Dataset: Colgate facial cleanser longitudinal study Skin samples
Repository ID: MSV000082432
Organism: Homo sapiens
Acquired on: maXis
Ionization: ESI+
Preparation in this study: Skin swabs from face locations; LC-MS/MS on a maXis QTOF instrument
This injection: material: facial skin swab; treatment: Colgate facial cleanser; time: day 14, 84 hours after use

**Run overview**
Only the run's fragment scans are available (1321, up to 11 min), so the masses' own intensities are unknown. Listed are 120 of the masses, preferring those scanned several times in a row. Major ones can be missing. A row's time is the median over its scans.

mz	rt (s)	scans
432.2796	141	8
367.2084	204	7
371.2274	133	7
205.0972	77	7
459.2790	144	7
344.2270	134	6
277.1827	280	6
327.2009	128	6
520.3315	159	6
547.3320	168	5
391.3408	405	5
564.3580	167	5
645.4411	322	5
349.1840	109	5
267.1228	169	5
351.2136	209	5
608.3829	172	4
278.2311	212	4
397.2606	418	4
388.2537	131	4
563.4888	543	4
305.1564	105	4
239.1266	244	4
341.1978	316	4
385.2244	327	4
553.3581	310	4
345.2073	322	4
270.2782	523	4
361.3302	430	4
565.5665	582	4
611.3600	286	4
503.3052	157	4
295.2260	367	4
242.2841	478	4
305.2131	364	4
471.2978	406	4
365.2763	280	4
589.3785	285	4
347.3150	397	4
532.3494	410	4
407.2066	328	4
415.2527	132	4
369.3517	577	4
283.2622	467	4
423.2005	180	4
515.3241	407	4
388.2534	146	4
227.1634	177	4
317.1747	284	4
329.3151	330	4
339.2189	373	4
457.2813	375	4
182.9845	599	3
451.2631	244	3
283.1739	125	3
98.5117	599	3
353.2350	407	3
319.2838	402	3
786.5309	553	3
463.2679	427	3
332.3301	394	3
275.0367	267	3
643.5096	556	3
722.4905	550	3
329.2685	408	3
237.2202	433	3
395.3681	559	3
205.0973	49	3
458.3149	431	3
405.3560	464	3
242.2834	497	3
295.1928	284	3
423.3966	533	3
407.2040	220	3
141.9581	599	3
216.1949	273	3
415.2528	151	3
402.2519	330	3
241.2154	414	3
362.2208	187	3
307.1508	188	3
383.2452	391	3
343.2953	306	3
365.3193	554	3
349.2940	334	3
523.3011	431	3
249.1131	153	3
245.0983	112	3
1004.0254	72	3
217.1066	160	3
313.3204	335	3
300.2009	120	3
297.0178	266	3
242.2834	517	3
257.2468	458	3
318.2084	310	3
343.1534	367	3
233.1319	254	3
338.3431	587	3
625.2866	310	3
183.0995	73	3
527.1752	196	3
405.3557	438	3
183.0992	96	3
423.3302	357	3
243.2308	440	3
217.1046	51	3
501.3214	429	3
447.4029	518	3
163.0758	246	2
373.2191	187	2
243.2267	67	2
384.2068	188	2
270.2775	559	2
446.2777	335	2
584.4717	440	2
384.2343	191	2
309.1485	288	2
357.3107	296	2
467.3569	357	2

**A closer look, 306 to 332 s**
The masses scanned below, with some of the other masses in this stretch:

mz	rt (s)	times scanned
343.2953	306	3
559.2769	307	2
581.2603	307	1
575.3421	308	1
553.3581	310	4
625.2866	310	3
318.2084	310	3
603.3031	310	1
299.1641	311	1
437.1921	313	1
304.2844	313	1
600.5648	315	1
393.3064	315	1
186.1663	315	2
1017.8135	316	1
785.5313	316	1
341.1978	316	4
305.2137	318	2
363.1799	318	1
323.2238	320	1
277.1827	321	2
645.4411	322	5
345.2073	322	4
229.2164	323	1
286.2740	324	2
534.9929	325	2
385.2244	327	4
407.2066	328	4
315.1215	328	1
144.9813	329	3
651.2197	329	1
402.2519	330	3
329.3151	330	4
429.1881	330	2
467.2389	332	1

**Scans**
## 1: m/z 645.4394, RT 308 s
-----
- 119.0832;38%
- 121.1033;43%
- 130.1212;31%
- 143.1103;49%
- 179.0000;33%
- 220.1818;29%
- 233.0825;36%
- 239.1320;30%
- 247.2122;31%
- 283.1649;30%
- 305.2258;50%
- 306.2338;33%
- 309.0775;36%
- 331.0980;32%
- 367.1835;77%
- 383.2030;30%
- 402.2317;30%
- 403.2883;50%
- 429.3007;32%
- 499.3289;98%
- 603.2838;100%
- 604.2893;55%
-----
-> Best ion formula, uncertain: C32H69O8S2+. A better scan would help confirm this. Much of the strong signal is not assigned to this ion.

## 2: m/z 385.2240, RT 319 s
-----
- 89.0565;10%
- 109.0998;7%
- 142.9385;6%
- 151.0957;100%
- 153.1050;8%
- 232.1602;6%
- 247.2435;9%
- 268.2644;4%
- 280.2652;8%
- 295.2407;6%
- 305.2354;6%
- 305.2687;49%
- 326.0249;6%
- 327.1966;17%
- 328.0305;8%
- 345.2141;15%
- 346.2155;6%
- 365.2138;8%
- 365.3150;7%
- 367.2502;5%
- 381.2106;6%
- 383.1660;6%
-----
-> Tentatively 2-[2-(2-undecoxyethoxy)ethoxy]ethyl hydrogen sulfate, CCCCCCCCCCCOCCOCCOCCOS(=O)(=O)O or a related isomer (C17H36O7S, [M+H]+). Confidence 0.57. Class: Organic sulfuric acids and derivatives. A better scan would help confirm this.
Peaks: 305.2687 C17H37O4+ (loss of SO3); 151.0957 C6H15O4+; 109.0998 C8H13+

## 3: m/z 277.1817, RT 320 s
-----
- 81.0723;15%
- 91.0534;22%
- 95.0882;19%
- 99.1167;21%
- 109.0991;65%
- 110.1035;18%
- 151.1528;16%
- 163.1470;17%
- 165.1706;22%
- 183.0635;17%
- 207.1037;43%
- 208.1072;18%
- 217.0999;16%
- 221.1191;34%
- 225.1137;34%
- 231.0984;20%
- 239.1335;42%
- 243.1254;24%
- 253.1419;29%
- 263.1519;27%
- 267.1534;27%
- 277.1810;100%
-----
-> Best ion formula, uncertain: C14H29O3S+. A better scan would help confirm this. Much of the strong signal is not assigned to this ion.

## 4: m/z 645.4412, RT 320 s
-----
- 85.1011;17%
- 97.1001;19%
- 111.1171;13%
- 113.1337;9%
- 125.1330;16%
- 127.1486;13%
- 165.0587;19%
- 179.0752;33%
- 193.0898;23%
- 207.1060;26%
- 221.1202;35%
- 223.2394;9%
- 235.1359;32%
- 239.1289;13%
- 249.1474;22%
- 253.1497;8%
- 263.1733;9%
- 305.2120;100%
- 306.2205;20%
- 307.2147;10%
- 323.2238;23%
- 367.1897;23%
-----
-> The ion is C32H69O8S2+. Confidence 0.95.
Peaks: 249.1474 C15H21O3+; 235.1359 C11H23O3S+; 221.1202 C10H21O3S+; 207.1060 C9H19O3S+; 193.0898 C8H17O3S+; 165.0587 C6H13O3S+; 127.1486 C9H19+; 125.1330 C9H17+; 111.1171 C8H15+; 97.1001 C7H13+; 85.1011 C6H13+

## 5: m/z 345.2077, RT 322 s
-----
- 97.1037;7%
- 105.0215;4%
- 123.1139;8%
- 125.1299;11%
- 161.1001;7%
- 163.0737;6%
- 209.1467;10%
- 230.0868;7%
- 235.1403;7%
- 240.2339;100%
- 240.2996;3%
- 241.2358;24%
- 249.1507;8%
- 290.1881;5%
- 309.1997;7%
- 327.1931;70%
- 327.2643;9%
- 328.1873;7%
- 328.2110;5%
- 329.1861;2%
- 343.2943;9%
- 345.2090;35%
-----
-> The ion is C21H29O4+. A better scan would help confirm this. Much of the strong signal is not assigned to this ion.

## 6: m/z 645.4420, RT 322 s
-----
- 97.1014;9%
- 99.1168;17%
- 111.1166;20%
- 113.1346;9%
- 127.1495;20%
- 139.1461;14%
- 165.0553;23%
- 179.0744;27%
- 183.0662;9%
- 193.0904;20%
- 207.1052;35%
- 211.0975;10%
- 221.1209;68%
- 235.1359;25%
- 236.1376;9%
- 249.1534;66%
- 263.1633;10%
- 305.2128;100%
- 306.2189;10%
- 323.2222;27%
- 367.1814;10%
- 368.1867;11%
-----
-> The ion is C32H69O8S2+. Confidence 0.95.
Peaks: 263.1633 C16H23O3+; 249.1534 C12H25O3S+; 235.1359 C11H23O3S+; 221.1209 C10H21O3S+; 211.0975 C11H15O4+; 207.1052 C9H19O3S+; 193.0904 C8H17O3S+; 183.0662 C9H11O4+; 179.0744 C7H15O3S+; 165.0553 C9H9O3+; 111.1166 C8H15+; 99.1168 C7H15+; 97.1014 C7H13+

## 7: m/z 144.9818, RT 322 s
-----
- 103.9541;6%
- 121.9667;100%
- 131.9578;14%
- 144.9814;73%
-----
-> Best ion formula, uncertain: C5H2N2NaS+. A better scan would help confirm this. Much of the strong signal is not assigned to this ion.

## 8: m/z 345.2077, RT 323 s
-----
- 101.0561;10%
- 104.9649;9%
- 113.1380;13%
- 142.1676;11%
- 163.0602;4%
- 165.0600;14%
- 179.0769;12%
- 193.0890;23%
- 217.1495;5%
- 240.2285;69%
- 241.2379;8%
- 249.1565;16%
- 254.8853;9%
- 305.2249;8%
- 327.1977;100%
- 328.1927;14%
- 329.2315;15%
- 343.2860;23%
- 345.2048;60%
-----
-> The ion is C21H29O4+. A better scan would help confirm this. Much of the strong signal is not assigned to this ion.

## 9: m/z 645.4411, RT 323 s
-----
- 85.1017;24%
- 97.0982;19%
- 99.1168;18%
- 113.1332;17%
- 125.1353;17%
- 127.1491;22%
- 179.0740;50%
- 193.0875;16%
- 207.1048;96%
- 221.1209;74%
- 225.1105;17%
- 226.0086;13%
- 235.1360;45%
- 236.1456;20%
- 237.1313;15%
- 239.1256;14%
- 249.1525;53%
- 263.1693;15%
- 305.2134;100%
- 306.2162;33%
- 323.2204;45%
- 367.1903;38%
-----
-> The ion is C32H69O8S2+. Confidence 0.95.
Peaks: 323.2204 C19H31O4+; 305.2134 C16H33O3S+; 263.1693 C13H27O3S+; 249.1525 C12H25O3S+; 239.1256 C13H19O4+; 235.1360 C11H23O3S+; 225.1105 C12H17O4+; 221.1209 C10H21O3S+; 207.1048 C9H19O3S+; 193.0875 C8H17O3S+; 179.0740 C7H15O3S+; 127.1491 C9H19+; 113.1332 C8H17+; 99.1168 C7H15+; 85.1017 C6H13+

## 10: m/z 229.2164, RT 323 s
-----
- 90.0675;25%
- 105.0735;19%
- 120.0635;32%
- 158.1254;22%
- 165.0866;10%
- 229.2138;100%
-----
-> Best ion formula, uncertain: C14H29O2+.

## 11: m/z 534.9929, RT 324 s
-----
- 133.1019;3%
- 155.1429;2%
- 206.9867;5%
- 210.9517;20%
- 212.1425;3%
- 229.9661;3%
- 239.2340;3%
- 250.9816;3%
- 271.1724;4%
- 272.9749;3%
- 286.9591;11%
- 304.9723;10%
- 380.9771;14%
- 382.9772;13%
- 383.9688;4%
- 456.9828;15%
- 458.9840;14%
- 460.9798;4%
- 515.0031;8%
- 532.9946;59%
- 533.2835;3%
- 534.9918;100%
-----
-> Likely inorganic or metal-containing ion. Confidence 0.80.

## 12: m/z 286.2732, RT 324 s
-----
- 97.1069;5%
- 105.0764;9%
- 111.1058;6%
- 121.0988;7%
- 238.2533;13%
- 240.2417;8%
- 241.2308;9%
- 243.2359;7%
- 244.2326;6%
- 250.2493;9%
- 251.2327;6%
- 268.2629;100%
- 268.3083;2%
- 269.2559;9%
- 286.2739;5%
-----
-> C17H36NO2+; most likely C17H35NO2 as [M+H]+. No structure assigned. A better scan would help confirm this. Confidence 0.89.
Peaks: 286.2739 precursor; 268.2629 C17H34NO+ (loss of H2O); 238.2533 C16H32N+ (loss of CH4O2)

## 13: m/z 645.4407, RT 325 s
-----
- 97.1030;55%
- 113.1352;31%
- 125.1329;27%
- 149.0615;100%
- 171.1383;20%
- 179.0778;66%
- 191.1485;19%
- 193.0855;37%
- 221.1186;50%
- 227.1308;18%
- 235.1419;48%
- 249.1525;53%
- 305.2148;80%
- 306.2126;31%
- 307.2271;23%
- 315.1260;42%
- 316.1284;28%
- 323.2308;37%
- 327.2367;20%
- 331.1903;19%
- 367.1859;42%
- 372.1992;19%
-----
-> The ion is C32H69O8S2+. A better scan would help confirm this.

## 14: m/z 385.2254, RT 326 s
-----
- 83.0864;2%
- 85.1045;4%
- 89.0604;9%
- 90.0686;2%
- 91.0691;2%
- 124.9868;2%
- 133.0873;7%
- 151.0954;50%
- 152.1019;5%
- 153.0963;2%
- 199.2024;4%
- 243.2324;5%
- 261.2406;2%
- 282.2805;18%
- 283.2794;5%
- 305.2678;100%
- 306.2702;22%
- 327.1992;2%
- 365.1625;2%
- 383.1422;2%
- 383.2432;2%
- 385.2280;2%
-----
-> Tentatively 2-[2-(2-undecoxyethoxy)ethoxy]ethyl hydrogen sulfate, CCCCCCCCCCCOCCOCCOCCOS(=O)(=O)O or a related isomer (C17H36O7S, [M+H]+). Confidence 0.61. Class: Organic sulfuric acids and derivatives.
Peaks: 385.2280 precursor; 305.2678 C17H37O4+ (loss of SO3); 243.2324 C15H31O2+; 151.0954 C6H15O4+; 89.0604 C4H9O2+

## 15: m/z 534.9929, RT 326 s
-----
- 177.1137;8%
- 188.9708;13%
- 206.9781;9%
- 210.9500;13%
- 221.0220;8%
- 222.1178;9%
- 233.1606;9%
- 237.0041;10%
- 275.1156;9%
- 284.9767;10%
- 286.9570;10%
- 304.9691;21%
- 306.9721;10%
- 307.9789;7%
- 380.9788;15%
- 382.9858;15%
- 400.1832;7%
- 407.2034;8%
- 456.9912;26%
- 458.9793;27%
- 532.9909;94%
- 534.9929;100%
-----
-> Likely inorganic or metal-containing ion. A better scan would help confirm this. Confidence 0.78.

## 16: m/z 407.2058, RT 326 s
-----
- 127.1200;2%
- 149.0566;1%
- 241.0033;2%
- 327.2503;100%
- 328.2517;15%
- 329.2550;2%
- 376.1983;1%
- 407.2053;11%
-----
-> Elutes with scan 2, and together they fit one molecule, C17H36O7S, as [M+H]+ there and [M+Na]+ here. The ion is then C17H36NaO7S+.
Ranked candidates for C17H36O7S [M+Na]+: 2-[2-(2-undecoxyethoxy)ethoxy]ethyl hydrogen sulfate, CCCCCCCCCCCOCCOCCOCCOS(=O)(=O)O 0.46; not listed 0.54
Peaks: 407.2053 precursor; 327.2503 C17H36NaO4+ (loss of SO3)

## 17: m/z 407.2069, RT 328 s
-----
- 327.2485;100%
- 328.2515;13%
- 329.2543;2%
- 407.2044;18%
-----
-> Appears at about the same time as scan 2, and together they fit one molecule, C17H36O7S, as [M+H]+ there and [M+Na]+ here. So this ion is probably C17H36NaO7S+.
Ranked candidates for C17H36O7S [M+Na]+: 2-[2-(2-undecoxyethoxy)ethoxy]ethyl hydrogen sulfate, CCCCCCCCCCCOCCOCCOCCOS(=O)(=O)O 0.46; not listed 0.54
Peaks: 407.2044 precursor; 327.2485 C17H36NaO4+ (loss of SO3)

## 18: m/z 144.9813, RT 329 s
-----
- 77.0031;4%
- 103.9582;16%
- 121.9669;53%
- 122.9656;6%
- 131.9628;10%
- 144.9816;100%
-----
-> Likely inorganic or metal-containing ion. Confidence 0.80.

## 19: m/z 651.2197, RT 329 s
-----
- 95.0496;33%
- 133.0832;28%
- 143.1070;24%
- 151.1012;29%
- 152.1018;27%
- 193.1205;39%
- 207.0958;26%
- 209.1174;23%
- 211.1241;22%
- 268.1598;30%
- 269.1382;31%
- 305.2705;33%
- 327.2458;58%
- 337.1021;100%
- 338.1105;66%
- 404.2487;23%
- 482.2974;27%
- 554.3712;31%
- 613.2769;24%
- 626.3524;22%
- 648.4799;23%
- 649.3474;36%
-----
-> Best ion formula, uncertain: C36H36NaO10+. A better scan would help confirm this. Much of the strong signal is not assigned to this ion.

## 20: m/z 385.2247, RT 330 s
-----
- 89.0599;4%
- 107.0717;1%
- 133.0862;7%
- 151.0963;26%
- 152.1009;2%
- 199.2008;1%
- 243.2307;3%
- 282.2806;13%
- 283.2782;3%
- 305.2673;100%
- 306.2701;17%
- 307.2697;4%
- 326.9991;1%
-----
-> Tentatively 2-[2-(2-undecoxyethoxy)ethoxy]ethyl hydrogen sulfate, CCCCCCCCCCCOCCOCCOCCOS(=O)(=O)O or a related isomer (C17H36O7S, [M+H]+). Confidence 0.62. Class: Organic sulfuric acids and derivatives.
Peaks: 305.2673 C17H37O4+ (loss of SO3); 151.0963 C6H15O4+; 133.0862 C6H13O3+

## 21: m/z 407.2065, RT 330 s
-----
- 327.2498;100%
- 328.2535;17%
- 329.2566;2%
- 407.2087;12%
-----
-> Appears at about the same time as scan 2, and the two masses fit one molecule, C17H36O7S, as [M+H]+ there and [M+Na]+ here. The ion is then C17H36NaO7S+.
Ranked candidates for C17H36O7S [M+Na]+: 2-[2-(2-undecoxyethoxy)ethoxy]ethyl hydrogen sulfate, CCCCCCCCCCCOCCOCCOCCOS(=O)(=O)O 0.46; not listed 0.54
Peaks: 407.2087 precursor; 327.2498 C17H36NaO4+ (loss of SO3)

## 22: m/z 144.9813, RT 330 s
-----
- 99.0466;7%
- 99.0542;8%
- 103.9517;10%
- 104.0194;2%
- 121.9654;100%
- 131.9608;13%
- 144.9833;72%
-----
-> Likely inorganic or metal-containing ion. Confidence 0.80.

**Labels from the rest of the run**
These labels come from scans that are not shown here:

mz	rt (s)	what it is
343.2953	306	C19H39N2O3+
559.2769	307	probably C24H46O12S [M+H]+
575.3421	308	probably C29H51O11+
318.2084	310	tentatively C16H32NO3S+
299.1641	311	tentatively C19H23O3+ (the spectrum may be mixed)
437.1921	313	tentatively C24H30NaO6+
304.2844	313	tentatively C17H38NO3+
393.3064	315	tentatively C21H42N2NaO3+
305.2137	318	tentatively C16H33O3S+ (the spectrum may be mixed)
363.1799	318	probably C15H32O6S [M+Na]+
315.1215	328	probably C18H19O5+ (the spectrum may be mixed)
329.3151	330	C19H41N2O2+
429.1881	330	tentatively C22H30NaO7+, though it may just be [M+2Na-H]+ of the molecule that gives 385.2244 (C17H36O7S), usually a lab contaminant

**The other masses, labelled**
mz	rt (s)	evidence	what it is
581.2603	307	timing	probably [M+Na]+ of the molecule that gives 559.2769 (C24H46O12S)
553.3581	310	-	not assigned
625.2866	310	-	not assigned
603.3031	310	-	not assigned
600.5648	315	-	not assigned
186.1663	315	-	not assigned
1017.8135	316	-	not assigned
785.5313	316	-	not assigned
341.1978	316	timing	probably [M+H]+ of the molecule that gives 363.1799 (C15H32O6S)
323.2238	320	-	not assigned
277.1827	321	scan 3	tentatively C14H29O3S+ (the spectrum may be mixed)
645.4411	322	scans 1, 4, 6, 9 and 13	tentatively C32H69O8S2+ (the spectrum may be mixed)
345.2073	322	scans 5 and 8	probably C21H29O4+ (the spectrum may be mixed)
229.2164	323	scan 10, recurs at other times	tentatively C14H29O2+ (perhaps background, or a peak's tail)
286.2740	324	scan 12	probably C17H35NO2 [M+H]+
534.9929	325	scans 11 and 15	probably an inorganic or metal-containing ion
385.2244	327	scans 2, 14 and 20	tentatively 2-[2-(2-undecoxyethoxy)ethoxy]ethyl hydrogen sulfate or an isomer, C17H36O7S [M+H]+, usually a lab contaminant
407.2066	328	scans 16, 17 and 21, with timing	probably [M+Na]+ of the molecule that gives 385.2244 (C17H36O7S), usually a lab contaminant
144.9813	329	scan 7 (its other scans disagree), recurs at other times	tentatively C5H2N2NaS+ (the spectrum may be mixed) (perhaps background, or a peak's tail)
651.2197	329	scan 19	tentatively C36H36NaO10+ (the spectrum may be mixed)
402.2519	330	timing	probably [M+NH4]+ of the molecule that gives 385.2244 (C17H36O7S), usually a lab contaminant
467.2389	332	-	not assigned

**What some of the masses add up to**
- At 307 s, 2 masses probably come from one molecule, C24H46O12S: 559.2769 [M+H]+ and 581.2603 [M+Na]+.
- At 318 s, 2 masses probably come from one molecule, C15H32O6S: 363.1799 [M+Na]+ and 341.1978 [M+H]+.
- At 327 s, 3 masses probably come from one molecule, tentatively 2-[2-(2-undecoxyethoxy)ethoxy]ethyl hydrogen sulfate or an isomer (C17H36O7S), usually a lab contaminant: 385.2244 [M+H]+, 407.2066 [M+Na]+ and 402.2519 [M+NH4]+.